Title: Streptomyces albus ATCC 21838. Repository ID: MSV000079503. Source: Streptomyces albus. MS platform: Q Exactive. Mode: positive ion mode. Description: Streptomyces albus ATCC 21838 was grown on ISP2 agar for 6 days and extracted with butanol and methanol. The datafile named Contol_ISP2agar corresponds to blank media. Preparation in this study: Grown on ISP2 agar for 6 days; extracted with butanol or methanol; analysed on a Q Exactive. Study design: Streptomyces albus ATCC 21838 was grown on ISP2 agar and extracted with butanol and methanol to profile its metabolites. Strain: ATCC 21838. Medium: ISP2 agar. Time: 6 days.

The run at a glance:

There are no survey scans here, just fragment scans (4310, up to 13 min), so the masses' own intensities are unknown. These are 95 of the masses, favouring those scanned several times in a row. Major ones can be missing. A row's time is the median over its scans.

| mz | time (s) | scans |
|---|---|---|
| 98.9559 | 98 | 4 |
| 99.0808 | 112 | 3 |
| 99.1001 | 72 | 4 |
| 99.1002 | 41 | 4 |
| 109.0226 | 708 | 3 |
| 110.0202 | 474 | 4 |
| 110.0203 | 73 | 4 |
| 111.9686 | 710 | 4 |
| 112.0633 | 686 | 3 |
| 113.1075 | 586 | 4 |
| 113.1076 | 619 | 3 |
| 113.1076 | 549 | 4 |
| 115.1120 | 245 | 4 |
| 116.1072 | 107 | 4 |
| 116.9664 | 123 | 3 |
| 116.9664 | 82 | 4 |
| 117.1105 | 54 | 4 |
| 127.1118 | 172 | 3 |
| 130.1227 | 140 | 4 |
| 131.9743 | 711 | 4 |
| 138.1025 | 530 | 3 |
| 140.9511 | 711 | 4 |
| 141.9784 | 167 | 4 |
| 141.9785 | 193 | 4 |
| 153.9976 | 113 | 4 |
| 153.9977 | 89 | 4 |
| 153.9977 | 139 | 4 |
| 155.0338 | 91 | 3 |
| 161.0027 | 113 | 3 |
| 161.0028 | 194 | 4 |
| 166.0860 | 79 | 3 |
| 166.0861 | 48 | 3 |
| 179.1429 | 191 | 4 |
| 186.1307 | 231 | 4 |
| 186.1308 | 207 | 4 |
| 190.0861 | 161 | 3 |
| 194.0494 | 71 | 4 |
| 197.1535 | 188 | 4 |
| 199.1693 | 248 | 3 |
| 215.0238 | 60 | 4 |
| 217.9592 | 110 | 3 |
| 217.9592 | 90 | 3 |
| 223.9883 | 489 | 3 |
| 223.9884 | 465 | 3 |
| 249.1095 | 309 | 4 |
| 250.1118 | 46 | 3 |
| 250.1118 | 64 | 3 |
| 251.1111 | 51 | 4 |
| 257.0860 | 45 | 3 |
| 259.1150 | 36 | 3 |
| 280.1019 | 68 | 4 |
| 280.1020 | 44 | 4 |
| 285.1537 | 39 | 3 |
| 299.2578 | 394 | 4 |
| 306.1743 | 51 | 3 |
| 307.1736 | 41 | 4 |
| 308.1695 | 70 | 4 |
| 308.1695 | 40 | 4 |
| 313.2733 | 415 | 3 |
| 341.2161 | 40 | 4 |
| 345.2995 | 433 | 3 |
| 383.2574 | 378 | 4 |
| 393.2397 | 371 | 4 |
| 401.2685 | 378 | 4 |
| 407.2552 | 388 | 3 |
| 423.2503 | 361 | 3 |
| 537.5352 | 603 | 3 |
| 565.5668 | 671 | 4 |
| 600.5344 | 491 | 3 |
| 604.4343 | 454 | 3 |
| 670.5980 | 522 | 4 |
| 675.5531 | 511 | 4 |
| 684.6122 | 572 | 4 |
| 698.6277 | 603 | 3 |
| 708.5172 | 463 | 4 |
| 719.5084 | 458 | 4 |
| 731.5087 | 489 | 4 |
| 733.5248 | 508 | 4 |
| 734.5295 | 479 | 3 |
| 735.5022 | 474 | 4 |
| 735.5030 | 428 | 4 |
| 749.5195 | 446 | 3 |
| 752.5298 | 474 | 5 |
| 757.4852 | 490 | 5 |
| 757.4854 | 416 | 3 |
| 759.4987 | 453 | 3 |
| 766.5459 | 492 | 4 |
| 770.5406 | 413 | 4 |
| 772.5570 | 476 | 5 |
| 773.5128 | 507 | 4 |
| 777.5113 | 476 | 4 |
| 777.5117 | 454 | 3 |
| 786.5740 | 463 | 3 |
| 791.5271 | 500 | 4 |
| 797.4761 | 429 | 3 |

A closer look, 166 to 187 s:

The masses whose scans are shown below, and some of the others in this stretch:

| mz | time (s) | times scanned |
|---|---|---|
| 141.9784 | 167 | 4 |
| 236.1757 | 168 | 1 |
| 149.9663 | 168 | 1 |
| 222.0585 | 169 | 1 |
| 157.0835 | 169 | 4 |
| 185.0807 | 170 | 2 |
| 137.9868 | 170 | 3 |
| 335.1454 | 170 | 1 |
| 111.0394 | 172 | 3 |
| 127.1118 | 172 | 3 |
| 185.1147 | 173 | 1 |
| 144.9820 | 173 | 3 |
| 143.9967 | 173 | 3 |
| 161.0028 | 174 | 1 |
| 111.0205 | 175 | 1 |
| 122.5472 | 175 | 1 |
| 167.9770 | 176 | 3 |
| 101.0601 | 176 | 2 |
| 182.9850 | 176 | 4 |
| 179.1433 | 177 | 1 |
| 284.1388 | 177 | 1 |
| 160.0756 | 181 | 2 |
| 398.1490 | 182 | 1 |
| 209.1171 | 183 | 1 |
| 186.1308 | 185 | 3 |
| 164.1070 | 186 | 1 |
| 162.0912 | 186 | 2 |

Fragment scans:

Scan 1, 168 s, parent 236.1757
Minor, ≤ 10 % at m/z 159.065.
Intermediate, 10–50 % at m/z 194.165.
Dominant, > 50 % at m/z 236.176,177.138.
Ion formula C13H22N3O+; adduct and structure open. (p = 0.91).
Fragment ions: 236.176 = precursor; 194.165 = C11H20N3+; 177.138 = C11H17N2+

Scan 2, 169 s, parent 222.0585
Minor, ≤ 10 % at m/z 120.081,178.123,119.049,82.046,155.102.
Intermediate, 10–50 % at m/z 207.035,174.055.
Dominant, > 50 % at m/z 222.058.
Ion C11H12NO2S+, likely [M+H]+ of C11H11NO2S; structure open. (p = 0.75).
Fragment ions: 222.058 = precursor; 207.035 = C10H9NO2S+•; 174.055 = C10H8NO2+; 120.081 = C8H10N+; 119.049 = C8H7O+
Ranked candidates for C11H11NO2S [M+H]+: 6-methoxy-1-methylsulfanyl-2H-isoquinolin-3-one, COc1ccc2c(SC)[nH]c(=O)cc2c1: 0.11; something else: 0.89

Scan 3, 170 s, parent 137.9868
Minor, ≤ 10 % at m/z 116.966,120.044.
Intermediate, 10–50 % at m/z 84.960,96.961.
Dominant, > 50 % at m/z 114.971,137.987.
Likely inorganic or metal-containing ion. (p = 0.80)

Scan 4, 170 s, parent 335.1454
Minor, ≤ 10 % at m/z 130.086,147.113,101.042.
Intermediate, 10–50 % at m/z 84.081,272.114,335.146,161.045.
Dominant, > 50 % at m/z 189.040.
Likely Lipoyllysine, NC(CCCCNC(=O)CCCCC1CCSS1)C(=O)O (C14H26N2O3S2, [M+H]+). (p = 0.72). Class: Dithiolanes.
Fragment ions: 335.146 = precursor; 272.114 = C13H22NOS2+; 189.040 = C8H13OS2+ (*C(=O)CCCCC1CCSS1); 161.045 = C7H13S2+ (*CCCCC1CCSS1); 147.113 = C6H15N2O2+ (*NCCCCC(N)C(=O)O); 130.086 = C6H12NO2+ (*CCCCC(N)C(=O)O); 101.042 = C5H9S+; 84.081 = C5H10N+
Ranked candidates for C14H26N2O3S2 [M+H]+: Lipoyllysine, NC(CCCCNC(=O)CCCCC1CCSS1)C(=O)O: 0.72; 6-amino-2-[5-(dithiolan-3-yl)pentanoylamino]hexanoic acid, NCCCCC(NC(=O)CCCCC1CCSS1)C(=O)O: 0.04; something else: 0.24

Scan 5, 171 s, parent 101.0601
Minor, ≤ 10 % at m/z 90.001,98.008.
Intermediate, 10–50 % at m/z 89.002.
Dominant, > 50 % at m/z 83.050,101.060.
Ion C5H9O2+, likely [M+H]+ of C5H8O2; structure open. (p = 0.87).
Fragment ions: 101.060 = precursor; 83.050 = C5H7O+
Ranked candidates for C5H8O2 [M+H]+: Glutaraldehyde, O=CCCCC=O: 0.14; 3,3-Dimethylacrylic acid, CC(C)=CC(=O)O: 0.03; something else: 0.83

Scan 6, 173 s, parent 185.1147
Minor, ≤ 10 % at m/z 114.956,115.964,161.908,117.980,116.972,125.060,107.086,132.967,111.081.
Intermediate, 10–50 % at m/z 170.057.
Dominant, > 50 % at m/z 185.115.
Likely inorganic or metal-containing ion. A better scan would help confirm this. (p = 0.78)

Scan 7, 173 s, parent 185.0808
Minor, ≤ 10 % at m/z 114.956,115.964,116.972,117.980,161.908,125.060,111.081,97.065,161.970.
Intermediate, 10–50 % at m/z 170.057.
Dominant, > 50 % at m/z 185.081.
Ion C9H13O4+, likely [M+H]+ of C9H12O4; structure open. (p = 0.84).
Fragment ions: 185.081 = precursor; 170.057 = C8H10O4+•; 125.060 = C7H9O2+; 111.081 = C7H11O+; 97.065 = C6H9O+
Ranked candidates for C9H12O4 [M+H]+: 2,3-dimethoxy-5,6-dimethylpyran-4-one, COc1oc(C)c(C)c(=O)c1OC: 0.06; ubiquinol-0, COc1c(O)cc(C)c(O)c1OC: 0.04; 3-hydroxy-4,5-dimethoxy-2-methylcyclohexa-2,4-dien-1-one, COC1=C(OC)C(O)=C(C)C(=O)C1: 0.03; something else: 0.87

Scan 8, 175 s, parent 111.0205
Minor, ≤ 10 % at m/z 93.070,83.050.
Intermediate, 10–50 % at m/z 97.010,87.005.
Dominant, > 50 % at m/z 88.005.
No annotation.

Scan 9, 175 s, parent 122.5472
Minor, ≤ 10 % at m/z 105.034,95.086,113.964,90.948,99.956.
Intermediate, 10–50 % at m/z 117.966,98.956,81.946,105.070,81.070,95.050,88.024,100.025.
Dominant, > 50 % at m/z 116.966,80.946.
Unassigned.

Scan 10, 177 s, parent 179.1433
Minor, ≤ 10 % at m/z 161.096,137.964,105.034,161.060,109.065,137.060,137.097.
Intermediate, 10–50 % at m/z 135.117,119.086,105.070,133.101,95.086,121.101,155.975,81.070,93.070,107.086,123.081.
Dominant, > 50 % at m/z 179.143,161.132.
Ion formula C12H19O+; adduct and structure open. (p = 1.00).
Fragment ions: 179.143 = precursor; 161.132 = C12H17+; 135.117 = C10H15+; 133.101 = C10H13+; 123.081 = C8H11O+; 121.101 = C9H13+; 119.086 = C9H11+; 107.086 = C8H11+; 105.070 = C8H9+; 95.086 = C7H11+; 93.070 = C7H9+; 81.070 = C6H9+

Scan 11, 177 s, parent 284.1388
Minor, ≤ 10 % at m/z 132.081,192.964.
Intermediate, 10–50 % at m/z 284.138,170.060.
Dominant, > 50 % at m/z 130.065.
[M+H]+ of C16H17N3O2: cyclo(L-Trp-L-Pro), O=C1NC(Cc2c[nH]c3ccccc23)C(=O)N2CCCC12, or an isomer much like it. (p = 0.97). Class: Carboxylic acids and derivatives.
Fragment ions: 284.138 = precursor; 170.060 = C11H8NO+; 130.065 = C9H8N+

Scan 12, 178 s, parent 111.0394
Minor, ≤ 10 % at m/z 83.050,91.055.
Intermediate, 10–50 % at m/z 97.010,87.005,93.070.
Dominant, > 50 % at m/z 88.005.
No confident match or formula.

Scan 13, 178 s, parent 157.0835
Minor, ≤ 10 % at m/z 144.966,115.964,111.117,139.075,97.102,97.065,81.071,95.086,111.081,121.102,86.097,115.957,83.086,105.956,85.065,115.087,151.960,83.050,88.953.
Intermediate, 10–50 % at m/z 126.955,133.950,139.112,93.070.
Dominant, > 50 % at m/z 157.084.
Low-mass fragments fit 115.087 C5H11N2O+, 85.065 C5H9O+, 83.050 C5H7O+.

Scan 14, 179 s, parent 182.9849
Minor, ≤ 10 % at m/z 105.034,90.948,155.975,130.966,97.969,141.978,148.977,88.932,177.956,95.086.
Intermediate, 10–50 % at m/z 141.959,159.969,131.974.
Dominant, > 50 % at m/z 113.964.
Likely inorganic or metal-containing ion. (p = 0.80)

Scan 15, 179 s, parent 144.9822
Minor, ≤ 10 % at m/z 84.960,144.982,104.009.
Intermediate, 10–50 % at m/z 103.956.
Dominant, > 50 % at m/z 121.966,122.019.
Likely inorganic or metal-containing ion. (p = 0.80)

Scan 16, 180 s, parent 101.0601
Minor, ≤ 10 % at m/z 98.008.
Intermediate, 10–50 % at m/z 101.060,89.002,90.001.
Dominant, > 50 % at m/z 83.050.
Ion C5H9O2+, likely [M+H]+ of C5H8O2; structure open. (p = 0.87).
Fragment ions: 101.060 = precursor; 83.050 = C5H7O+
Ranked candidates for C5H8O2 [M+H]+: Glutaraldehyde, O=CCCCC=O: 0.14; 3,3-Dimethylacrylic acid, CC(C)=CC(=O)O: 0.03; something else: 0.83

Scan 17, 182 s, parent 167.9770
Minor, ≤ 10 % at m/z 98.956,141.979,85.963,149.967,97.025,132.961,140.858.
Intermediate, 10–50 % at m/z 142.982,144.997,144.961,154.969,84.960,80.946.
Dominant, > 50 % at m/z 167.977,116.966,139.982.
Likely inorganic or metal-containing ion. (p = 0.80)

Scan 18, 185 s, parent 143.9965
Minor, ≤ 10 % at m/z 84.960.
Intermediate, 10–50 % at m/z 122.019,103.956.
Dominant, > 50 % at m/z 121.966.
Likely inorganic or metal-containing ion. A better scan would help confirm this. (p = 0.71)

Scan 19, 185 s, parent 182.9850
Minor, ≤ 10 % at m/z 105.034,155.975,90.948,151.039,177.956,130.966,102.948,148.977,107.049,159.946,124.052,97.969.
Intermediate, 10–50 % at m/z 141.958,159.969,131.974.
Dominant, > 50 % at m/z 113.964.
Likely inorganic or metal-containing ion. (p = 0.80)

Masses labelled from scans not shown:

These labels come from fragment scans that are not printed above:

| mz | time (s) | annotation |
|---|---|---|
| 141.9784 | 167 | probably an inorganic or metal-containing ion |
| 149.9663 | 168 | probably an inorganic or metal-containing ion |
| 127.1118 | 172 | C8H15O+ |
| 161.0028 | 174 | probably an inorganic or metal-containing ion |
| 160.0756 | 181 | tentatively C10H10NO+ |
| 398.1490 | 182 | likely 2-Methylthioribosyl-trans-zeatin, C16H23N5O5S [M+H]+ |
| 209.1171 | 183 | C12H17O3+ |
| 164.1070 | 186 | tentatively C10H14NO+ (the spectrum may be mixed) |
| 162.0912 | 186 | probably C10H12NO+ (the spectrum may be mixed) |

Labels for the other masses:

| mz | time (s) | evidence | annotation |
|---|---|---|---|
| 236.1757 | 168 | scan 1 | C13H22N3O+ |
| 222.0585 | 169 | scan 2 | probably C11H11NO2S [M+H]+ |
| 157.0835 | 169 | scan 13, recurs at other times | unlabelled (perhaps background, or a peak's tail) |
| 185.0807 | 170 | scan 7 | probably C9H12O4 [M+H]+ |
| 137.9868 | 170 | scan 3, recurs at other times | probably an inorganic or metal-containing ion (perhaps background, or a peak's tail) |
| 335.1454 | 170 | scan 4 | likely Lipoyllysine, C14H26N2O3S2 [M+H]+ |
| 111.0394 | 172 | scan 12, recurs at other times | unlabelled (perhaps background, or a peak's tail) |
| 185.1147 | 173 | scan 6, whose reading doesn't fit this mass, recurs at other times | unlabelled (perhaps background, or a peak's tail) |
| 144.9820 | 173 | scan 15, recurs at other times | probably an inorganic or metal-containing ion (perhaps background, or a peak's tail) |
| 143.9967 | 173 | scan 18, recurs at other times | probably an inorganic or metal-containing ion (perhaps background, or a peak's tail) |
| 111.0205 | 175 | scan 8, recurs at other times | unlabelled (perhaps background, or a peak's tail) |
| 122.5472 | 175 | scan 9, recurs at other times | unlabelled (perhaps background, or a peak's tail) |
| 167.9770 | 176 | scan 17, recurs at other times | probably an inorganic or metal-containing ion (perhaps background, or a peak's tail) |
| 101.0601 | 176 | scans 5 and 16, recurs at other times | probably C5H8O2 [M+H]+ (perhaps background, or a peak's tail) |
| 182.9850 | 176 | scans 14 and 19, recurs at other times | probably an inorganic or metal-containing ion (perhaps background, or a peak's tail) |
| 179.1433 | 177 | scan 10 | C12H19O+ |
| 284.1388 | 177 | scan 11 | cyclo(L-Trp-L-Pro) or an isomer, C16H17N3O2 [M+H]+ |
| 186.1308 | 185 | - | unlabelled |